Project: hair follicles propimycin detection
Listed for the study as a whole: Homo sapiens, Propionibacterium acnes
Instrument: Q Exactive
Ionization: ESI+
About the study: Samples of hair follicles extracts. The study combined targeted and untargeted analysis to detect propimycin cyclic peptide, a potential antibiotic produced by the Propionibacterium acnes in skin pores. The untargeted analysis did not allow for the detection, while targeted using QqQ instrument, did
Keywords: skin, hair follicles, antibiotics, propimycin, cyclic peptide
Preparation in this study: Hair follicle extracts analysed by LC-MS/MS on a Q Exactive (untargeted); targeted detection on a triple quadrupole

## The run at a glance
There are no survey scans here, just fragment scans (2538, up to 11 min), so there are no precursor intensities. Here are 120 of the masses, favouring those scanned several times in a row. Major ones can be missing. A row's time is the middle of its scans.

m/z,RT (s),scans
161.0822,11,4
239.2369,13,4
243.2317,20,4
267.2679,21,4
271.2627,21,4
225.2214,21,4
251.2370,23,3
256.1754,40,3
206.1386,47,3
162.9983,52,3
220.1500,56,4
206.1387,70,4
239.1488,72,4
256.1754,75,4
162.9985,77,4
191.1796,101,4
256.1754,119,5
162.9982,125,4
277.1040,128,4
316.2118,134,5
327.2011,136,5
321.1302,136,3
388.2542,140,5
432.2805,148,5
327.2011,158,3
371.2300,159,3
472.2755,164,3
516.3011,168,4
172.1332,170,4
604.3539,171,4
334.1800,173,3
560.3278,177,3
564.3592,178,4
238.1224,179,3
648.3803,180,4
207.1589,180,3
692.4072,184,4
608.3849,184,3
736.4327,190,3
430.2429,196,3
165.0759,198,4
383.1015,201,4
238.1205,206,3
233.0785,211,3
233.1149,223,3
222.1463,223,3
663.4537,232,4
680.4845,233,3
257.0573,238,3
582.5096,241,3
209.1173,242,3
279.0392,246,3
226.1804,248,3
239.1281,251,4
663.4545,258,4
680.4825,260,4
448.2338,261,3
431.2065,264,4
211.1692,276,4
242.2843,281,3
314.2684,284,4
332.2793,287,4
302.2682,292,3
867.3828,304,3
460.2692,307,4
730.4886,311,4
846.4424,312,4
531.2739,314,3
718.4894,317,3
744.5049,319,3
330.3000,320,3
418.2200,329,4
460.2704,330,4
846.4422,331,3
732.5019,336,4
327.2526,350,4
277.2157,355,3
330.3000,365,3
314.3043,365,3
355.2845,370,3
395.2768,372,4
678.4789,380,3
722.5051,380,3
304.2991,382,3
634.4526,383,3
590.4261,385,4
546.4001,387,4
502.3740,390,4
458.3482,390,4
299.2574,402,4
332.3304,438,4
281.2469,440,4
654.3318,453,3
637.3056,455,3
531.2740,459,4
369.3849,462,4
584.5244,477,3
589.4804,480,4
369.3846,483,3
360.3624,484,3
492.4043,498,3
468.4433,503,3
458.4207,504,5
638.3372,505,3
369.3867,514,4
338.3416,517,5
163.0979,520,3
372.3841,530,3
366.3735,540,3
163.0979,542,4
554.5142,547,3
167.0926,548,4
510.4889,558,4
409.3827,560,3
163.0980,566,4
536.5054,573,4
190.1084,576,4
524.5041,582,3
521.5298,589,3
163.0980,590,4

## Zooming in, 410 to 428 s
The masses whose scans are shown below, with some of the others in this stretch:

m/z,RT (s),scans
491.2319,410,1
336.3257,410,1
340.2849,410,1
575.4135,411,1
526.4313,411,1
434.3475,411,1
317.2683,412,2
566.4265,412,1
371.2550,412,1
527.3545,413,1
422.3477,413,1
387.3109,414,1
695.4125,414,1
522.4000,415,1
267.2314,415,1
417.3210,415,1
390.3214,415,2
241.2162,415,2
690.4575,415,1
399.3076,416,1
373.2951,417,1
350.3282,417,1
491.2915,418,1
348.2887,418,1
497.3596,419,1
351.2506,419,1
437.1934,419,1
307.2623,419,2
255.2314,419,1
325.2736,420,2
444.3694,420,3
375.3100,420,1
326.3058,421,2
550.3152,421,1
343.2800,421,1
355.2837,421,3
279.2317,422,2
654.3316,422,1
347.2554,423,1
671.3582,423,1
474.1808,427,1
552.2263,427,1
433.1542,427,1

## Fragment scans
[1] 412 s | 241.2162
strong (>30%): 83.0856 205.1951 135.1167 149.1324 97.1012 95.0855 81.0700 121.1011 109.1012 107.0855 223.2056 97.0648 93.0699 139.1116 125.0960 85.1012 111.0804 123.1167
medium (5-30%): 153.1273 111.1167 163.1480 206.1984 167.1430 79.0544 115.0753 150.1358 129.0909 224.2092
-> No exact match. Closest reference: Lactobacillic acid, CCCCCCC1CC1CCCCCCCCCC(=O)O ([M+H]+ 297.2788), shifted by -56.0626 (-C4H8). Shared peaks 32, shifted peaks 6. That gives C15H28O2 ([M+H]+).
Peak assignments: 223.2056 C15H27O+ (loss of H2O); 205.1951 C15H25+ (loss of 2 H2O); 167.1430 C11H19O+ (loss of C4H10O); 163.1480 C12H19+; 153.1273 C10H17O+ (loss of C5H12O); 139.1116 C9H15O+ (loss of C6H14O); 129.0909 C7H13O2+ (loss of C8H16); 125.0960 C8H13O+ (loss of C7H16O); 115.0753 C6H11O2+ (loss of C9H18); 111.1167 C8H15+ (loss of C7H14O2); 111.0804 C7H11O+ (loss of C8H18O); 109.1012 C8H13+ (loss of C7H16O2); 107.0855 C8H11+; 97.1012 C7H13+ (loss of C8H16O2); 97.0648 C6H9O+ (loss of C9H20O); 95.0855 C7H11+ (loss of C8H18O2); 93.0699 C7H9+; 85.1012 C6H13+ (loss of C9H16O2); 83.0856 C6H11+ (loss of C9H18O2); 81.0700 C6H9+ (loss of C9H20O2); 79.0544 C6H7+

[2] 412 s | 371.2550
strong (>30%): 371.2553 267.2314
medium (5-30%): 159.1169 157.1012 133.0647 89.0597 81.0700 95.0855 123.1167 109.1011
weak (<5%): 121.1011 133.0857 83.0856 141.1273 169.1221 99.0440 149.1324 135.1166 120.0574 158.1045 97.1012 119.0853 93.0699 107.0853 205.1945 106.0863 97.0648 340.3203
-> Likely formula C22H36O3 ([M+Na]+, ion C22H36NaO3+). This ion alone may not settle the call.
Peak assignments: 371.2553 C22H36NaO3+ precursor; 267.2314 C17H31O2+ (loss of C5H5NaO); 205.1945 C15H25+ (loss of C7H11NaO3); 169.1221 C10H17O2+; 159.1169 C12H15+; 157.1012 C12H13+; 149.1324 C11H17+; 141.1273 C9H17O+; 133.0647 C9H9O+; 119.0853 C9H11+; 109.1011 C8H13+; 107.0853 C8H11+; 99.0440 C5H7O2+; 97.1012 C7H13+; 95.0855 C7H11+; 93.0699 C7H9+; 83.0856 C6H11+; 81.0700 C6H9+

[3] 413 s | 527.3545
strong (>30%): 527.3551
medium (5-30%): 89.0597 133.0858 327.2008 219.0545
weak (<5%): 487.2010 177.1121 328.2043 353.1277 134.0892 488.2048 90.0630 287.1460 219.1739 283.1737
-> Likely formula C27H52O8 ([M+Na]+, ion C27H52NaO8+). This ion alone may not settle the call.
Peak assignments: 527.3551 C27H52NaO8+ precursor; 327.2008 C14H31O8+; 287.1460 C12H24NaO6+; 283.1737 C12H27O7+; 219.1739 C15H23O+

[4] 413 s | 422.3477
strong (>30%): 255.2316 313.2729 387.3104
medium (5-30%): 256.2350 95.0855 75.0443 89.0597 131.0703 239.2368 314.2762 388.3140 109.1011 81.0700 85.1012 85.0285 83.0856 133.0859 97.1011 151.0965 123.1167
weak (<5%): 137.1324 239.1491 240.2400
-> Ion formula probably C22H48NO6+.
Peak assignments: 387.3104 C22H43O5+ (loss of H2O + NH3); 313.2729 C19H37O3+; 151.0965 C6H15O4+; 131.0703 C6H11O3+; 109.1011 C8H13+; 97.1011 C7H13+; 95.0855 C7H11+; 85.1012 C6H13+; 85.0285 C4H5O2+; 83.0856 C6H11+; 81.0700 C6H9+; 75.0443 C3H7O2+

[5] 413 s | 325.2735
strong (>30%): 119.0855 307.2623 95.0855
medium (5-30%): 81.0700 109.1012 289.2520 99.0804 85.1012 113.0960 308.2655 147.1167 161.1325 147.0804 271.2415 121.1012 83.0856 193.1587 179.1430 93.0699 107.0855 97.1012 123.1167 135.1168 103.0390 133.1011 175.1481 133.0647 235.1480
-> Ion formula C20H37O3+; adduct and structure open.
Peak assignments: 307.2623 C20H35O2+ (loss of H2O); 289.2520 C20H33O+ (loss of 2 H2O); 271.2415 C20H31+ (loss of 3 H2O); 193.1587 C13H21O+ (loss of C7H16O2); 179.1430 C12H19O+ (loss of C8H18O2); 175.1481 C13H19+; 161.1325 C12H17+; 147.1167 C11H15+; 147.0804 C10H11O+; 133.1011 C10H13+; 133.0647 C9H9O+; 119.0855 C9H11+; 113.0960 C7H13O+; 109.1012 C8H13+; 107.0855 C8H11+; 103.0390 C4H7O3+; 99.0804 C6H11O+; 97.1012 C7H13+; 95.0855 C7H11+; 93.0699 C7H9+; 85.1012 C6H13+; 83.0856 C6H11+; 81.0700 C6H9+

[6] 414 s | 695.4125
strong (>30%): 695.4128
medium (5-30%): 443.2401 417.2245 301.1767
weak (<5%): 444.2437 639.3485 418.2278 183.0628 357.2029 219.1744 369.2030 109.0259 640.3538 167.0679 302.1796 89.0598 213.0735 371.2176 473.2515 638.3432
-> Likely formula C39H60O9 ([M+Na]+, ion C39H60NaO9+).
Peak assignments: 695.4128 C39H60NaO9+ precursor; 639.3485 C35H52NaO9+ (loss of C4H8); 443.2401 C24H36NaO6+; 417.2245 C22H34NaO6+; 371.2176 C21H32NaO4+; 369.2030 C21H30NaO4+; 357.2029 C20H30NaO4+; 301.1767 C17H26NaO3+; 219.1744 C15H23O+; 213.0735 C8H14NaO5+; 183.0628 C7H12NaO4+; 167.0679 C7H12NaO3+; 109.0259 C4H6NaO2+

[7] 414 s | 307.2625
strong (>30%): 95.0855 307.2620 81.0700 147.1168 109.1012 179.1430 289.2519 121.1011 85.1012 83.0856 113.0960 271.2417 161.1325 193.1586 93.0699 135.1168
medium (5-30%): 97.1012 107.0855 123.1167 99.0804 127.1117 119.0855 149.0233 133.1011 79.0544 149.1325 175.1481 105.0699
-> Ion formula C20H35O2+; adduct and structure open.
Peak assignments: 307.2620 C20H35O2+ precursor; 289.2519 C20H33O+ (loss of H2O); 271.2417 C20H31+ (loss of 2 H2O); 193.1586 C13H21O+ (loss of C7H14O); 179.1430 C12H19O+ (loss of C8H16O); 175.1481 C13H19+ (loss of C7H16O2); 161.1325 C12H17+ (loss of C8H18O2); 149.1325 C11H17+ (loss of C9H18O2); 147.1168 C11H15+ (loss of C9H20O2); 133.1011 C10H13+ (loss of C10H22O2); 127.1117 C8H15O+ (loss of C12H20O); 119.0855 C9H11+ (loss of C11H24O2); 113.0960 C7H13O+ (loss of C13H22O); 109.1012 C8H13+ (loss of C12H22O2); 107.0855 C8H11+; 105.0699 C8H9+; 99.0804 C6H11O+; 97.1012 C7H13+; 95.0855 C7H11+; 93.0699 C7H9+; 85.1012 C6H13+; 83.0856 C6H11+; 81.0700 C6H9+; 79.0544 C6H7+

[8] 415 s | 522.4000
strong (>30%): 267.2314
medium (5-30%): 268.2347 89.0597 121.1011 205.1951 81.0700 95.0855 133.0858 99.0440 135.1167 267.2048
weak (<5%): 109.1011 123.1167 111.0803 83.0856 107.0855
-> Elutes with scan 3, and together they fit one molecule, C27H52O8, as [M+Na]+ there and [M+NH4]+ here. That would make the ion C27H56NO8+.
Peak assignments: 267.2314 C17H31O2+; 205.1951 C15H25+; 109.1011 C8H13+; 99.0440 C5H7O2+; 95.0855 C7H11+; 81.0700 C6H9+

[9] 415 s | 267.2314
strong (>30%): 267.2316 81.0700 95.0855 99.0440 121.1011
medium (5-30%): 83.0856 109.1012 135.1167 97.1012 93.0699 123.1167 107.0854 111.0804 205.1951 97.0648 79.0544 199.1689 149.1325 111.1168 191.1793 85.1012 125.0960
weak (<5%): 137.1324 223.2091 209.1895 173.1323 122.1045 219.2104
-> Ion formula C17H31O2+; adduct and structure open. Likely class: Fatty Acyls.
Peak assignments: 267.2316 C17H31O2+ precursor; 219.2104 C16H27+ (loss of CH4O2); 209.1895 C14H25O+ (loss of C3H6O); 205.1951 C15H25+ (loss of C2H6O2); 199.1689 C12H23O2+ (loss of C5H8); 191.1793 C14H23+ (loss of C3H8O2); 149.1325 C11H17+ (loss of C6H14O2); 137.1324 C10H17+ (loss of C7H14O2); 125.0960 C8H13O+ (loss of C9H18O); 111.1168 C8H15+ (loss of C9H16O2); 111.0804 C7H11O+ (loss of C10H20O); 109.1012 C8H13+ (loss of C9H18O2); 107.0854 C8H11+ (loss of C9H20O2); 99.0440 C5H7O2+ (loss of C12H24); 97.1012 C7H13+ (loss of C10H18O2); 97.0648 C6H9O+ (loss of C11H22O); 95.0855 C7H11+ (loss of C10H20O2); 93.0699 C7H9+ (loss of C10H22O2); 85.1012 C6H13+ (loss of C11H18O2); 83.0856 C6H11+ (loss of C11H20O2); 81.0700 C6H9+ (loss of C11H22O2); 79.0544 C6H7+ (loss of C11H24O2)

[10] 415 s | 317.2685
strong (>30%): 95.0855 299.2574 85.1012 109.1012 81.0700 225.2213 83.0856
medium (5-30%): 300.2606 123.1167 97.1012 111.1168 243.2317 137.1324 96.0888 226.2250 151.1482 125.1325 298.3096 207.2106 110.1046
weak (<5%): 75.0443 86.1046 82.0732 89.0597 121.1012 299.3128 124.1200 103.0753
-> [M+H]+ of MG 15:0, C18H36O4.
Peak assignments: 299.2574 C18H35O3+ (loss of H2O); 243.2317 C15H31O2+ (loss of C3H6O2); 225.2213 C15H29O+ (loss of C3H8O3); 207.2106 C15H27+; 151.1482 C11H19+; 137.1324 C10H17+; 125.1325 C9H17+ (loss of C9H20O4); 111.1168 C8H15+; 109.1012 C8H13+; 97.1012 C7H13+; 95.0855 C7H11+; 85.1012 C6H13+; 83.0856 C6H11+; 81.0700 C6H9+; 75.0443 C3H7O2+

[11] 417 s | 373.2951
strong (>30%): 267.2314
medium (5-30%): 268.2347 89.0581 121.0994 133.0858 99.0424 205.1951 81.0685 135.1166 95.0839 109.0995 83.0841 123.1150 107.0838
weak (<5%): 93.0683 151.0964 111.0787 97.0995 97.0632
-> Ion formula probably C21H41O5+. This ion alone may not settle the call.
Peak assignments: 267.2314 C17H31O2+ (loss of C4H10O3); 205.1951 C15H25+

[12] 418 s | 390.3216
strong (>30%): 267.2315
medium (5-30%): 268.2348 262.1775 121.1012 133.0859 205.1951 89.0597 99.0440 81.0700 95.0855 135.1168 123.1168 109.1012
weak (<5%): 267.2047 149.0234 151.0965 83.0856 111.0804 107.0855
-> Small ions: 109.1012 C8H13+, 95.0855 C7H11+, 89.0597 C4H9O2+, 81.0700 C6H9+. Candidate ion formulas, none certain: C21H44NO5+, score 0.16. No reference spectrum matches.

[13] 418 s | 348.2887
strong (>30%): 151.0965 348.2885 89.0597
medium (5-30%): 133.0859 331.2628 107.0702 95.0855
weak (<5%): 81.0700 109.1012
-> Ion formula C20H39NNaO2+; adduct and structure open. This ion alone may not settle the call.
Peak assignments: 348.2885 C20H39NNaO2+ precursor; 95.0855 C7H11+

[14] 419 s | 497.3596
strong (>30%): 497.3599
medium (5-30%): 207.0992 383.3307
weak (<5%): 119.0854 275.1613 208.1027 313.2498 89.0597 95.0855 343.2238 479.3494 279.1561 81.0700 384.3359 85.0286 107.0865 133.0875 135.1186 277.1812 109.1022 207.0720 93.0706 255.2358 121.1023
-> Likely formula C30H50O4 ([M+Na]+, ion C30H50NaO4+).
Peak assignments: 497.3599 C30H50NaO4+ precursor; 479.3494 C30H48NaO3+ (loss of H2O); 383.3307 C27H43O+ (loss of C3H7NaO3); 343.2238 C20H32NaO3+ (loss of C10H18O); 313.2498 C20H34NaO+ (loss of C10H16O3); 279.1561 C14H24NaO4+; 277.1812 C17H25O3+; 275.1613 C15H24NaO3+; 207.0992 C10H16NaO3+; 119.0854 C9H11+; 107.0865 C8H11+; 95.0855 C7H11+; 85.0286 C4H5O2+; 81.0700 C6H9+

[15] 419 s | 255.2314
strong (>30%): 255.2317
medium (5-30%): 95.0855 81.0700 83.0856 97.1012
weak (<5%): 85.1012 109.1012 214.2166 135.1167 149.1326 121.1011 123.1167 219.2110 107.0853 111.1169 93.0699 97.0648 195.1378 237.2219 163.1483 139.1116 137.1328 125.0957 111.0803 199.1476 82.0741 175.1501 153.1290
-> Ion formula C16H31O2+; adduct and structure open. Likely class: Fatty Acyls.
Peak assignments: 255.2317 C16H31O2+ precursor; 237.2219 C16H29O+ (loss of H2O); 219.2110 C16H27+ (loss of 2 H2O); 139.1116 C9H15O+ (loss of C7H16O); 137.1328 C10H17+ (loss of C6H14O2); 125.0957 C8H13O+ (loss of C8H18O); 111.1169 C8H15+ (loss of C8H16O2); 111.0803 C7H11O+ (loss of C9H20O); 109.1012 C8H13+ (loss of C8H18O2); 107.0853 C8H11+; 97.1012 C7H13+ (loss of C9H18O2); 97.0648 C6H9O+ (loss of C10H22O); 95.0855 C7H11+ (loss of C9H20O2); 93.0699 C7H9+; 85.1012 C6H13+ (loss of C10H18O2); 83.0856 C6H11+ (loss of C10H20O2); 81.0700 C6H9+ (loss of C10H22O2)

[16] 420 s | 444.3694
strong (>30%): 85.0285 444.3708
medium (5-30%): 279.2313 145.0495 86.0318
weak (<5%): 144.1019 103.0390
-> [M+H]+ of CAR 18:0;O, C25H49NO5 (rule-based lipid annotation).
Peak assignments: 444.3708 C25H50NO5+ precursor; 145.0495 C6H9O4+; 144.1019 C7H14NO2+; 85.0285 C4H5O2+

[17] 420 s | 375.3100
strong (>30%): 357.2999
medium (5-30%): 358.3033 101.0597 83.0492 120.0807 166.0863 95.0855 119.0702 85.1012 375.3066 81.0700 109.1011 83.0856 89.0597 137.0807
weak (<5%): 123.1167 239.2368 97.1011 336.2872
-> C21H43O5+ fits the precursor's mass; [M+H]+ of C21H42O5. Structure not assigned.
Peak assignments: 375.3066 C21H43O5+ precursor; 357.2999 C21H41O4+ (loss of H2O); 239.2368 C16H31O+ (loss of C5H12O4); 137.0807 C5H13O4+; 119.0702 C5H11O3+; 109.1011 C8H13+; 101.0597 C5H9O2+; 97.1011 C7H13+; 95.0855 C7H11+; 85.1012 C6H13+; 83.0856 C6H11+; 83.0492 C5H7O+; 81.0700 C6H9+

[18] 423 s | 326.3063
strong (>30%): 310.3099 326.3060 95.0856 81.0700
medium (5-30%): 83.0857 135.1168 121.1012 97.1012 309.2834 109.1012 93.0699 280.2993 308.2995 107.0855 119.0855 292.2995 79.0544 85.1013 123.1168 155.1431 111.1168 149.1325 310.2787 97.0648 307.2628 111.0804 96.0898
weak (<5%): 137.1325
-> Ion formula C20H40NO2+; adduct and structure open.
Peak assignments: 326.3060 C20H40NO2+ precursor; 280.2993 C19H38N+ (loss of CH2O2); 155.1431 C10H19O+ (loss of C10H21NO); 149.1325 C11H17+; 137.1325 C10H17+ (loss of C10H23NO2); 119.0855 C9H11+; 111.1168 C8H15+; 111.0804 C7H11O+; 109.1012 C8H13+; 107.0855 C8H11+; 97.1012 C7H13+; 97.0648 C6H9O+; 95.0856 C7H11+; 93.0699 C7H9+; 85.1013 C6H13+; 83.0857 C6H11+; 81.0700 C6H9+; 79.0544 C6H7+

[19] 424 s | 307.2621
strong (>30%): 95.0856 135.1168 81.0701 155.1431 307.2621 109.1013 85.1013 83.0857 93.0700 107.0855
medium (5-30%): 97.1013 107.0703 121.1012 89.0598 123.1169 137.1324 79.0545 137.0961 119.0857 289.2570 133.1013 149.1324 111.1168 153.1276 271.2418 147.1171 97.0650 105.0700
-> Ion formula C20H35O2+; adduct and structure open.
Peak assignments: 307.2621 C20H35O2+ precursor; 271.2418 C20H31+ (loss of 2 H2O); 155.1431 C10H19O+ (loss of C10H16O); 153.1276 C10H17O+ (loss of C10H18O); 149.1324 C11H17+ (loss of C9H18O2); 147.1171 C11H15+ (loss of C9H20O2); 137.1324 C10H17+ (loss of C10H18O2); 137.0961 C9H13O+ (loss of C11H22O); 133.1013 C10H13+ (loss of C10H22O2); 119.0857 C9H11+ (loss of C11H24O2); 111.1168 C8H15+ (loss of C12H20O2); 109.1013 C8H13+ (loss of C12H22O2); 107.0855 C8H11+; 105.0700 C8H9+; 97.1013 C7H13+; 97.0650 C6H9O+; 95.0856 C7H11+; 93.0700 C7H9+; 85.1013 C6H13+; 83.0857 C6H11+; 81.0701 C6H9+; 79.0545 C6H7+

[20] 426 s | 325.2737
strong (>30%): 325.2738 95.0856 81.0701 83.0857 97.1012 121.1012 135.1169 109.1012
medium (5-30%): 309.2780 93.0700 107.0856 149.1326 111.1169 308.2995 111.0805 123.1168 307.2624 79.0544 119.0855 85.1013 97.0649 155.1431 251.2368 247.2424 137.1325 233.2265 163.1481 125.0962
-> Level 3: related to the [M+H]+ ion of Lactobacillic acid, CCCCCCC1CC1CCCCCCCCCC(=O)O, with +CO (+27.9949 Da). (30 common, 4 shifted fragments) Likely C20H36O3, observed as [M+H]+. Treat the relationship as a lead only.
Peak assignments: 325.2738 C20H37O3+ precursor; 307.2624 C20H35O2+ (loss of H2O); 163.1481 C12H19+ (loss of C8H18O3); 149.1326 C11H17+ (loss of C9H20O3); 137.1325 C10H17+ (loss of C10H20O3); 125.0962 C8H13O+; 111.1169 C8H15+; 111.0805 C7H11O+; 109.1012 C8H13+; 107.0856 C8H11+; 97.1012 C7H13+; 97.0649 C6H9O+; 95.0856 C7H11+; 93.0700 C7H9+; 85.1013 C6H13+; 83.0857 C6H11+; 81.0701 C6H9+; 79.0544 C6H7+

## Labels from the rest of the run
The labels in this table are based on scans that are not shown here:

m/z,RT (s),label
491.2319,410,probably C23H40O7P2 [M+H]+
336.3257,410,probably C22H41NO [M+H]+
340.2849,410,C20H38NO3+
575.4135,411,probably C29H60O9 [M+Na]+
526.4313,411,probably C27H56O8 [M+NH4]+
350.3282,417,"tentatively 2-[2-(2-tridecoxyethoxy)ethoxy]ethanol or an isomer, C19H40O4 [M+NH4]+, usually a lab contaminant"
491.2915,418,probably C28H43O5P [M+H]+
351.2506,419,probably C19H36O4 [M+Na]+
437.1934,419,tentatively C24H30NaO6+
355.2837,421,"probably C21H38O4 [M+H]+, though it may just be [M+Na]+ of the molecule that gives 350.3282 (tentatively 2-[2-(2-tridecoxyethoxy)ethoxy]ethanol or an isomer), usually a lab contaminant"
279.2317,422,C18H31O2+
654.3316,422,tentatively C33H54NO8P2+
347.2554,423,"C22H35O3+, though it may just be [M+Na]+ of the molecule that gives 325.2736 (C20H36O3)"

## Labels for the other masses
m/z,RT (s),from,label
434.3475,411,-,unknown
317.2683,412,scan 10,"MG 15:0, C18H36O4 [M+H]+"
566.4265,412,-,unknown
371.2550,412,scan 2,probably C22H36O3 [M+Na]+
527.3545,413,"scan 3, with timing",probably [M+Na]+ of the molecule that gives 522.4000 (C27H52O8)
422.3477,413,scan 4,tentatively C22H48NO6+
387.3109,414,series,"likely an ethoxylated polymer, one of a series with steps of C2H4O"
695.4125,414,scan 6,probably C39H60O9 [M+Na]+
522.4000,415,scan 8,probably C27H52O8 [M+NH4]+
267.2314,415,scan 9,C17H31O2+
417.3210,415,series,"likely an ethoxylated polymer, one of a series with steps of C2H4O"
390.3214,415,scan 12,unknown
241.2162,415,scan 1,probably C15H28O2 [M+H]+
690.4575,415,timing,probably [M+NH4]+ of the molecule that gives 695.4125 (C39H60O9)
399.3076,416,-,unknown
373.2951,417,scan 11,"tentatively C21H41O5+, in a PEG-type series, so probably a contaminant"
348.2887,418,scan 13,probably C20H39NNaO2+
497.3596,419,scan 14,probably C30H50O4 [M+Na]+
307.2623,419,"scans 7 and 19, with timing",probably [M+H-H2O]+ of the molecule that gives 325.2736 (C20H36O3)
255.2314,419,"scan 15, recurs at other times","C16H31O2+ (perhaps background, or a peak's tail)"
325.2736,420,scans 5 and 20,probably C20H36O3 [M+H]+
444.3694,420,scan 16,"CAR 18:0;O, C25H49NO5 [M+H]+"
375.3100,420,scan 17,probably C21H42O5 [M+H]+
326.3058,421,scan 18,C20H40NO2+
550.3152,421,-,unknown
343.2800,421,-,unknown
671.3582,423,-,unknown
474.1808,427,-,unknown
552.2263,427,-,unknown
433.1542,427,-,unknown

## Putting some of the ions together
- At 414 s, 2 masses probably come from one molecule, C39H60O9: 695.4125 [M+Na]+ and 690.4575 [M+NH4]+.
- At 415 s, 2 masses probably come from one molecule, C27H52O8: 522.4000 [M+NH4]+ and 527.3545 [M+Na]+.
- At 420 s, 2 masses probably come from one molecule, C20H36O3: 325.2736 [M+H]+ and 307.2623 [M+H-H2O]+.